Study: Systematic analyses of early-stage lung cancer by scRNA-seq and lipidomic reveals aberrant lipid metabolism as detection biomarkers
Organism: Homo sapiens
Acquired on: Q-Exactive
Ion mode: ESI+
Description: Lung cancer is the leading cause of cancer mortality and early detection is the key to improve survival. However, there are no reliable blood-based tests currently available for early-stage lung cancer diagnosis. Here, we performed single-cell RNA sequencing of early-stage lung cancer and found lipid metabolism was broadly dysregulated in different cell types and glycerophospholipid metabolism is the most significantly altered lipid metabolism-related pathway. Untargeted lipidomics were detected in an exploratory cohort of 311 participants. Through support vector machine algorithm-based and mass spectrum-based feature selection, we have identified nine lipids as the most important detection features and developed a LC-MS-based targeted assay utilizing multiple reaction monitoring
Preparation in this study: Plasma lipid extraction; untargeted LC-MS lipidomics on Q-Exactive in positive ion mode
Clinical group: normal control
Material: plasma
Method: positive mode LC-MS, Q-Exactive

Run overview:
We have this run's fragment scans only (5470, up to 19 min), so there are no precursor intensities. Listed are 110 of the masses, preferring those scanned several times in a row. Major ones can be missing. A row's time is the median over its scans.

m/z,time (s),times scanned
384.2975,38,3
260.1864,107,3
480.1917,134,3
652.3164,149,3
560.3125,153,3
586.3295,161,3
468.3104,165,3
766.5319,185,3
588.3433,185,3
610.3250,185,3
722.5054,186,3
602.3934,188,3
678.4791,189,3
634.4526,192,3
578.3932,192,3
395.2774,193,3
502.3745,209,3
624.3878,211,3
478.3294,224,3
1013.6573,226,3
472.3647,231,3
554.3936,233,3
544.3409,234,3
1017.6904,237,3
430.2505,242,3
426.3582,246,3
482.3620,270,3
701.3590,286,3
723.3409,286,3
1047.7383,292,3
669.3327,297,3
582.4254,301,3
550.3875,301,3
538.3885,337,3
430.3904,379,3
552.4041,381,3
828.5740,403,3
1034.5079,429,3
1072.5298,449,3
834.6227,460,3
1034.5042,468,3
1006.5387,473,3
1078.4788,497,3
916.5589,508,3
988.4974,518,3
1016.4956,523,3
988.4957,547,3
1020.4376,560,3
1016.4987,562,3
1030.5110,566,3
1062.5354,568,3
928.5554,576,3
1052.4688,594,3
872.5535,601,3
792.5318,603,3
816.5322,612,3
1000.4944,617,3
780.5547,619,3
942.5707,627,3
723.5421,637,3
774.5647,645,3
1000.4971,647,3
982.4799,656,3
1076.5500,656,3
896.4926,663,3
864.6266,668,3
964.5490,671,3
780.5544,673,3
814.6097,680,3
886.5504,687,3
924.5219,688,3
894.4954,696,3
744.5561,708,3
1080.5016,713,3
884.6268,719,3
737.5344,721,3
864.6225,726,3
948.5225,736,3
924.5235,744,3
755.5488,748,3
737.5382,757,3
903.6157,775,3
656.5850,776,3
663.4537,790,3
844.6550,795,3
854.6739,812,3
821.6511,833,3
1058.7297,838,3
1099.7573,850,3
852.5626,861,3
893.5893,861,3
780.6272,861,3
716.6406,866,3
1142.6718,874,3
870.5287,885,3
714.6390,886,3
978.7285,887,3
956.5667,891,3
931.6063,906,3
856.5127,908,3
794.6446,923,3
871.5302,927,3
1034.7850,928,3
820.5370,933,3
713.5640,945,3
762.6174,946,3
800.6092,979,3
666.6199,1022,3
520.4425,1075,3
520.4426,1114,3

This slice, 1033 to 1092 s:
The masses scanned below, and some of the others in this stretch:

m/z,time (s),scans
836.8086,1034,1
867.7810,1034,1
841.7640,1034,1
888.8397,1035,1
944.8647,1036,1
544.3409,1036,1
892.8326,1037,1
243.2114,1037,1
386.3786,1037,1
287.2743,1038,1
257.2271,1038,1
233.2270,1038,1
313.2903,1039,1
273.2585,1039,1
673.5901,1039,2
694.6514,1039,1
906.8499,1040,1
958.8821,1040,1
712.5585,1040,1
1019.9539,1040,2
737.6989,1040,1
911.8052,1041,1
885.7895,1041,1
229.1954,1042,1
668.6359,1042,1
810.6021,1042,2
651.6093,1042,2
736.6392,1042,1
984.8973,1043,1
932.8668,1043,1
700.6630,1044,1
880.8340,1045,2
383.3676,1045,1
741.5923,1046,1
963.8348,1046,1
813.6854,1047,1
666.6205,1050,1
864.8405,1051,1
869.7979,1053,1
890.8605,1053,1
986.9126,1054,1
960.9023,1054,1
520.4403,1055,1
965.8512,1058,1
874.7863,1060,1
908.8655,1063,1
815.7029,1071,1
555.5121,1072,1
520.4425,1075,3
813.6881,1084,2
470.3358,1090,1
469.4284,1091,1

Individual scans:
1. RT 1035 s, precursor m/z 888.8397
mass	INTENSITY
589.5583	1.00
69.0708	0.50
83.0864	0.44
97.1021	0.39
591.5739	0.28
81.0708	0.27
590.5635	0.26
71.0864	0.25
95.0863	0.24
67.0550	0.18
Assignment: Best ion formula, uncertain: C57H110NO5+.
Peak formulas, by exact mass:
- 591.5739: C39H75O3+
- 589.5583: C39H73O3+
- 97.1021: C7H13+
- 95.0863: C7H11+
- 83.0864: C6H11+
- 81.0708: C6H9+
- 71.0864: C5H11+
- 69.0708: C5H9+
- 67.0550: C5H7+

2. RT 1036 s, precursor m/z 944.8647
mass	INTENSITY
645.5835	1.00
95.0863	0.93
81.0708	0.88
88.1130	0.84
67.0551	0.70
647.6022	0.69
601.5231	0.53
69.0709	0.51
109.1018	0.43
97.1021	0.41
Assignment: The ion is C60H114NO6+.
Peak formulas, by exact mass:
- 647.6022: C42H79O4+
- 645.5835: C42H77O4+
- 601.5231: C39H69O4+
- 109.1018: C8H13+
- 97.1021: C7H13+
- 95.0863: C7H11+
- 81.0708: C6H9+
- 69.0709: C5H9+
- 67.0551: C5H7+

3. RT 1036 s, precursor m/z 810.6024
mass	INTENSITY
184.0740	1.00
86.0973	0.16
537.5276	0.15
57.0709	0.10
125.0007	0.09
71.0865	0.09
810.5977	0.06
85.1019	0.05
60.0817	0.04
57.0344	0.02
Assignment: Level 3: PC 38:4 | C46H84NO8P | [M+H]+.
Peak formulas, by exact mass:
- 810.5977: precursor
- 537.5276: C35H69O3+
- 125.0007: C2H6O4P+
- 86.0973: C5H12N+
- 85.1019: C6H13+
- 71.0865: C5H11+
- 60.0817: C3H10N+
- 57.0709: C4H9+

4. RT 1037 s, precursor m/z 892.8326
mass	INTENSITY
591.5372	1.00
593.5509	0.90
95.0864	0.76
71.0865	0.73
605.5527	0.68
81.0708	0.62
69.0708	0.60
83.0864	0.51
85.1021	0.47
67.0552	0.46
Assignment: triacylglycerol; TG 53:1; C56H106O6; [M+NH4]+.
Peak formulas, by exact mass:
- 605.5527: C39H73O4+
- 593.5509: C38H73O4+
- 591.5372: C38H71O4+
- 95.0864: C7H11+
- 85.1021: C6H13+
- 83.0864: C6H11+
- 81.0708: C6H9+
- 71.0865: C5H11+
- 69.0708: C5H9+
- 67.0552: C5H7+

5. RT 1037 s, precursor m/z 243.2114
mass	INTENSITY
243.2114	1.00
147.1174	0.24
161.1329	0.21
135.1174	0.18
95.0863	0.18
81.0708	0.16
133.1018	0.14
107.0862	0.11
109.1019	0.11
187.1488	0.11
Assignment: The ion is C18H27+.
Peak formulas, by exact mass:
- 243.2114: precursor
- 187.1488: C14H19+ (C4H8 lost)
- 161.1329: C12H17+ (C6H10 lost)
- 147.1174: C11H15+ (C7H12 lost)
- 135.1174: C10H15+
- 133.1018: C10H13+
- 109.1019: C8H13+
- 107.0862: C8H11+
- 95.0863: C7H11+
- 81.0708: C6H9+

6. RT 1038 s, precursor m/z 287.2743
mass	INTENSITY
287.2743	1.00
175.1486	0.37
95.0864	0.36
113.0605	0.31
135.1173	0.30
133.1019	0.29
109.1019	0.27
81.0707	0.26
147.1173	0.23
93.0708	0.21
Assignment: The ion is C21H35+.
Peak formulas, by exact mass:
- 287.2743: precursor
- 175.1486: C13H19+
- 147.1173: C11H15+
- 135.1173: C10H15+
- 133.1019: C10H13+
- 109.1019: C8H13+
- 95.0864: C7H11+
- 93.0708: C7H9+
- 81.0707: C6H9+

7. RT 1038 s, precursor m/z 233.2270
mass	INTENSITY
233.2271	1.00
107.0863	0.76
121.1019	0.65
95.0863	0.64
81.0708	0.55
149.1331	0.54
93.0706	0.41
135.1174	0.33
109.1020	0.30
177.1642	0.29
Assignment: The ion is C17H29+.
Ranked candidates for C17H30O [M+H-H2O]+:
- 0.11 heptadeca-7,9,12-trien-6-ol, CCCCC=CCC=CC=CC(O)CCCCC
- 0.04 C=CCCCCCC(O)C=CC=CCCCCC (in silico)
- 0.85 not listed
Peak formulas, by exact mass:
- 233.2271: precursor
- 177.1642: C13H21+ (C4H8 lost)
- 149.1331: C11H17+ (C6H12 lost)
- 135.1174: C10H15+ (C7H14 lost)
- 121.1019: C9H13+
- 109.1020: C8H13+
- 107.0863: C8H11+
- 95.0863: C7H11+
- 93.0706: C7H9+
- 81.0708: C6H9+

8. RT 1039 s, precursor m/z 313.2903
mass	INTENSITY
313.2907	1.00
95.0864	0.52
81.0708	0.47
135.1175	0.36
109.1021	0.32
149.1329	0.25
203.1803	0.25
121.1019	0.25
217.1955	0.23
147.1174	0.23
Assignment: The ion is C23H37+.
Peak formulas, by exact mass:
- 313.2907: precursor
- 217.1955: C16H25+ (C7H12 lost)
- 203.1803: C15H23+
- 149.1329: C11H17+
- 147.1174: C11H15+
- 135.1175: C10H15+
- 121.1019: C9H13+
- 109.1021: C8H13+
- 95.0864: C7H11+
- 81.0708: C6H9+

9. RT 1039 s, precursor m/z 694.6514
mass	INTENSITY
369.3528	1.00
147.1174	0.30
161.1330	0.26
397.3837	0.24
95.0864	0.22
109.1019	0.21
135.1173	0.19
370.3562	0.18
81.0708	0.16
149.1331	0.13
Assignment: Fragments are those of a cholesteryl ester. Mass fits CE 20:2, C47H80O2, as [M+NH4]+.
Peak formulas, by exact mass:
- 397.3837: C29H49+
- 369.3528: C27H45+
- 161.1330: C12H17+
- 149.1331: C11H17+
- 147.1174: C11H15+
- 135.1173: C10H15+
- 109.1019: C8H13+
- 95.0864: C7H11+
- 81.0708: C6H9+

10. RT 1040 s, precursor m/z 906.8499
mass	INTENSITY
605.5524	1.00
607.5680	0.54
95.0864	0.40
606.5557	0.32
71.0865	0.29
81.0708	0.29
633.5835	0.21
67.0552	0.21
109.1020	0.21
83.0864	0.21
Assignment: The ion is C57H112NO6+.
Peak formulas, by exact mass:
- 633.5835: C41H77O4+
- 607.5680: C39H75O4+
- 605.5524: C39H73O4+
- 109.1020: C8H13+
- 95.0864: C7H11+
- 83.0864: C6H11+
- 81.0708: C6H9+
- 71.0865: C5H11+
- 67.0552: C5H7+

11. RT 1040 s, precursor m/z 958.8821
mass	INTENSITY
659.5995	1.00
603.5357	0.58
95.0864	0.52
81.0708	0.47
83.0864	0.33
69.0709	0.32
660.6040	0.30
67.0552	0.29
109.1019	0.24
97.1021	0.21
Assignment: [M+NH4]+ of TG 58:3, C61H112O6 (rule-based lipid annotation).
Peak formulas, by exact mass:
- 659.5995: C43H79O4+
- 603.5357: C39H71O4+
- 109.1019: C8H13+
- 97.1021: C7H13+
- 95.0864: C7H11+
- 83.0864: C6H11+
- 81.0708: C6H9+
- 69.0709: C5H9+
- 67.0552: C5H7+

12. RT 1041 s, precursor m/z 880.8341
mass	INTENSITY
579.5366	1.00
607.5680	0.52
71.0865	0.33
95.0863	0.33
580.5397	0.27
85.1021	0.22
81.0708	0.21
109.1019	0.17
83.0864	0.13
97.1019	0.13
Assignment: [M+NH4]+ of TG 52:0, C55H106O6 (rule-based lipid annotation).
Peak formulas, by exact mass:
- 607.5680: C39H75O4+
- 579.5366: C37H71O4+
- 109.1019: C8H13+
- 97.1019: C7H13+
- 95.0863: C7H11+
- 85.1021: C6H13+
- 83.0864: C6H11+
- 81.0708: C6H9+
- 71.0865: C5H11+

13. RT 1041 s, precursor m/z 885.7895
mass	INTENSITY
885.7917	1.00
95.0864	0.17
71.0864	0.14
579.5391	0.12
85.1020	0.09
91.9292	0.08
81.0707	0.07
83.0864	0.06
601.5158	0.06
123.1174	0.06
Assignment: Elutes with scan 12, and the two masses fit one molecule, C55H106O6, as [M+NH4]+ there and [M+Na]+ here. So this ion is probably C55H106NaO6+.
Peak formulas, by exact mass:
- 885.7917: precursor
- 123.1174: C9H15+
- 95.0864: C7H11+
- 85.1020: C6H13+
- 83.0864: C6H11+
- 81.0707: C6H9+
- 71.0864: C5H11+

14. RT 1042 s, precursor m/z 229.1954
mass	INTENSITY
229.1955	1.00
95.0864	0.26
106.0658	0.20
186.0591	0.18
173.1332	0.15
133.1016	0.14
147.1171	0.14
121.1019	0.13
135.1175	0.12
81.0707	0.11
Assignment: The ion is C17H25+.
Peak formulas, by exact mass:
- 229.1955: precursor
- 173.1332: C13H17+ (C4H8 lost)
- 147.1171: C11H15+ (C6H10 lost)
- 135.1175: C10H15+ (C7H10 lost)
- 133.1016: C10H13+ (C7H12 lost)
- 121.1019: C9H13+
- 95.0864: C7H11+
- 81.0707: C6H9+

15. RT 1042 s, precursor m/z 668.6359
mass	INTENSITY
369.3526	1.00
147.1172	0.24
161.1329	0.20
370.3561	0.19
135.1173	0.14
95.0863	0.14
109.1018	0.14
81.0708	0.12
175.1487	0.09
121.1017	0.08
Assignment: Fragments are those of a cholesteryl ester. Mass fits CE 18:1, C45H78O2, as [M+NH4]+.
Peak formulas, by exact mass:
- 369.3526: C27H45+
- 175.1487: C13H19+
- 161.1329: C12H17+
- 147.1172: C11H15+
- 135.1173: C10H15+
- 121.1017: C9H13+
- 109.1018: C8H13+
- 95.0863: C7H11+
- 81.0708: C6H9+

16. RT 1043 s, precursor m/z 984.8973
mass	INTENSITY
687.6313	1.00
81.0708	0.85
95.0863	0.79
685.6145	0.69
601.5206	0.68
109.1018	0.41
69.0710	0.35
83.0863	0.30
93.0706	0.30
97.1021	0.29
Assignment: The ion is C63H118NO6+.
Peak formulas, by exact mass:
- 687.6313: C45H83O4+
- 685.6145: C45H81O4+
- 601.5206: C39H69O4+
- 109.1018: C8H13+
- 97.1021: C7H13+
- 95.0863: C7H11+
- 93.0706: C7H9+
- 83.0863: C6H11+
- 81.0708: C6H9+
- 69.0710: C5H9+

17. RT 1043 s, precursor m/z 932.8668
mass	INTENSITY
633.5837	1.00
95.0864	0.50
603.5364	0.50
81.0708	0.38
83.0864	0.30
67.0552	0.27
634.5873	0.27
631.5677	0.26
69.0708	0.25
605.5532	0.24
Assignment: Level 3: TG 56:2 | C59H110O6 | [M+NH4]+. Only the total of carbons and double bonds is known.
Peak formulas, by exact mass:
- 633.5837: C41H77O4+
- 631.5677: C41H75O4+
- 605.5532: C39H73O4+
- 603.5364: C39H71O4+
- 95.0864: C7H11+
- 83.0864: C6H11+
- 81.0708: C6H9+
- 69.0708: C5H9+
- 67.0552: C5H7+

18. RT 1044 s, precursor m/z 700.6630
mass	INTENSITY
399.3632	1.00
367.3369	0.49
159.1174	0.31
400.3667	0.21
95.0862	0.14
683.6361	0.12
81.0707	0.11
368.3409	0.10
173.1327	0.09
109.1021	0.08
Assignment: Ion C46H86NO3+, likely [M+NH4]+ of C46H82O3; structure open.
Peak formulas, by exact mass:
- 683.6361: C46H83O3+ (NH3 lost)
- 399.3632: C28H47O+
- 367.3369: C27H43+
- 173.1327: C13H17+
- 159.1174: C12H15+
- 109.1021: C8H13+
- 95.0862: C7H11+
- 81.0707: C6H9+

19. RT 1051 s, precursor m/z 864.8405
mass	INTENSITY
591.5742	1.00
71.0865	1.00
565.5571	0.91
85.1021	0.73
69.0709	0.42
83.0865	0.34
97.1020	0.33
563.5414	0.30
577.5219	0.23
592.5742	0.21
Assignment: The ion is C55H110NO5+.
Peak formulas, by exact mass:
- 592.5742: C38H74NO3+
- 591.5742: C39H75O3+
- 565.5571: C37H73O3+
- 563.5414: C37H71O3+
- 97.1020: C7H13+
- 85.1021: C6H13+
- 83.0865: C6H11+
- 71.0865: C5H11+
- 69.0709: C5H9+

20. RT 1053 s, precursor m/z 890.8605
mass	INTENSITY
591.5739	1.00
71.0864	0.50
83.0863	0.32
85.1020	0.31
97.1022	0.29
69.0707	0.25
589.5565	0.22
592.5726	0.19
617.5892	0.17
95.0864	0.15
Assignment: Best ion formula, uncertain: C57H112NO5+.
Peak formulas, by exact mass:
- 617.5892: C41H77O3+
- 592.5726: C38H74NO3+
- 591.5739: C39H75O3+
- 589.5565: C39H73O3+
- 97.1022: C7H13+
- 95.0864: C7H11+
- 85.1020: C6H13+
- 83.0863: C6H11+
- 71.0864: C5H11+
- 69.0707: C5H9+

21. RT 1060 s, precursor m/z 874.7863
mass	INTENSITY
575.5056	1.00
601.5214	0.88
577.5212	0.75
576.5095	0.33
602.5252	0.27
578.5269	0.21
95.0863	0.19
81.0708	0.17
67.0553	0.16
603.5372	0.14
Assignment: Level 3: TG 52:3 | C55H100O6 | [M+NH4]+.
Peak formulas, by exact mass:
- 603.5372: C39H71O4+
- 601.5214: C39H69O4+
- 577.5212: C37H69O4+
- 575.5056: C37H67O4+
- 95.0863: C7H11+
- 81.0708: C6H9+
- 67.0553: C5H7+

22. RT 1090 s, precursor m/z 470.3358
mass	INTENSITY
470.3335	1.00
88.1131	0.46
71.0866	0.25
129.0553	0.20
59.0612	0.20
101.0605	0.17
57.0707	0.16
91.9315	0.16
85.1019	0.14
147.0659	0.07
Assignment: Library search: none. No formula scored well. Fragments with one fitting formula: 88.1131 C5H14N+, 85.1019 C6H13+, 71.0866 C5H11+, 59.0612 C2H7N2+, 57.0707 C4H9+.

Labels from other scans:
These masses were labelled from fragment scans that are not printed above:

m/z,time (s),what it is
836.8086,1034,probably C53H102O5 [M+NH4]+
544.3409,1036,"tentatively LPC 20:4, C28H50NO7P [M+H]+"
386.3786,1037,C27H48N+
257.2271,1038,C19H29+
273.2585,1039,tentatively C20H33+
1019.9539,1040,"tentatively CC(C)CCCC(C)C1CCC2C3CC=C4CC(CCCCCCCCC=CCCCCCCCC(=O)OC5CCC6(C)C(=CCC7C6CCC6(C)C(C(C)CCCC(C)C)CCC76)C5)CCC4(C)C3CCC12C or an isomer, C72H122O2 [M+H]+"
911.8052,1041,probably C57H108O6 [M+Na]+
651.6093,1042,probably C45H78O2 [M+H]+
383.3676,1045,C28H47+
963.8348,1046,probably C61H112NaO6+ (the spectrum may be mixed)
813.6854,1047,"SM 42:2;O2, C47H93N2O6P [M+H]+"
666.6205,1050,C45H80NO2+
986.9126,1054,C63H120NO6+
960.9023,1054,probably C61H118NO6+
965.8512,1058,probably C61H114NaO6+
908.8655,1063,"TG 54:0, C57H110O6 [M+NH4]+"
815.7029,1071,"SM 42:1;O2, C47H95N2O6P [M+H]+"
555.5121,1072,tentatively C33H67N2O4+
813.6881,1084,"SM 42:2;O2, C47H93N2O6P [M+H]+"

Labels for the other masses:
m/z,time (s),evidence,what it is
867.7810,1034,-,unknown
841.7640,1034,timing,probably [M+Na]+ of the molecule that gives 836.8086 (C53H102O5)
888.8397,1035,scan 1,tentatively C57H110NO5+
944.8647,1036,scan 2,C60H114NO6+
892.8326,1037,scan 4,"TG 53:1, C56H106O6 [M+NH4]+"
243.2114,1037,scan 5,C18H27+
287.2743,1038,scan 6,C21H35+
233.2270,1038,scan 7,C17H29+
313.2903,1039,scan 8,C23H37+
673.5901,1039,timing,probably [M+Na]+ of the molecule that gives 668.6359 (CE 18:1)
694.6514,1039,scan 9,"CE 20:2, C47H80O2 [M+NH4]+"
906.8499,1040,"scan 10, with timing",probably [M+NH4]+ of the molecule that gives 911.8052 (C57H108O6)
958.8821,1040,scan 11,"TG 58:3, C61H112O6 [M+NH4]+"
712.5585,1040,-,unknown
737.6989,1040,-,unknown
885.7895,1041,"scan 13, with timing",probably [M+Na]+ of the molecule that gives 880.8340 (TG 52:0)
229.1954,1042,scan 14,C17H25+
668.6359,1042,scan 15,"CE 18:1, C45H78O2 [M+NH4]+"
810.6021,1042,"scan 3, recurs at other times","PC 38:4, C46H84NO8P [M+H]+ (perhaps background, or a peak's tail)"
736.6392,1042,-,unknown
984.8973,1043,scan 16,C63H118NO6+
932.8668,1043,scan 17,"TG 56:2, C59H110O6 [M+NH4]+"
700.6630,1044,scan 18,probably C46H82O3 [M+NH4]+
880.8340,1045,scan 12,"TG 52:0, C55H106O6 [M+NH4]+"
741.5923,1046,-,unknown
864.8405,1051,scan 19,C55H110NO5+
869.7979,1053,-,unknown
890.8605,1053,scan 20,tentatively C57H112NO5+
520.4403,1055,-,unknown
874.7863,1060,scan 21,"TG 52:3, C55H100O6 [M+NH4]+"
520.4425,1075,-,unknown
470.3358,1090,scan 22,unknown
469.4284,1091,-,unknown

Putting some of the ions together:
- At 1034 s, 2 masses probably come from one molecule, C53H102O5: 836.8086 [M+NH4]+ and 841.7640 [M+Na]+.
- At 1041 s, 2 masses probably come from one molecule, C57H108O6: 911.8052 [M+Na]+ and 906.8499 [M+NH4]+.
- At 1042 s, 2 masses probably come from one molecule, CE 18:1 (C45H78O2): 668.6359 [M+NH4]+ and 673.5901 [M+Na]+.
- At 1045 s, 2 masses probably come from one molecule, TG 52:0 (C55H106O6): 880.8340 [M+NH4]+ and 885.7895 [M+Na]+.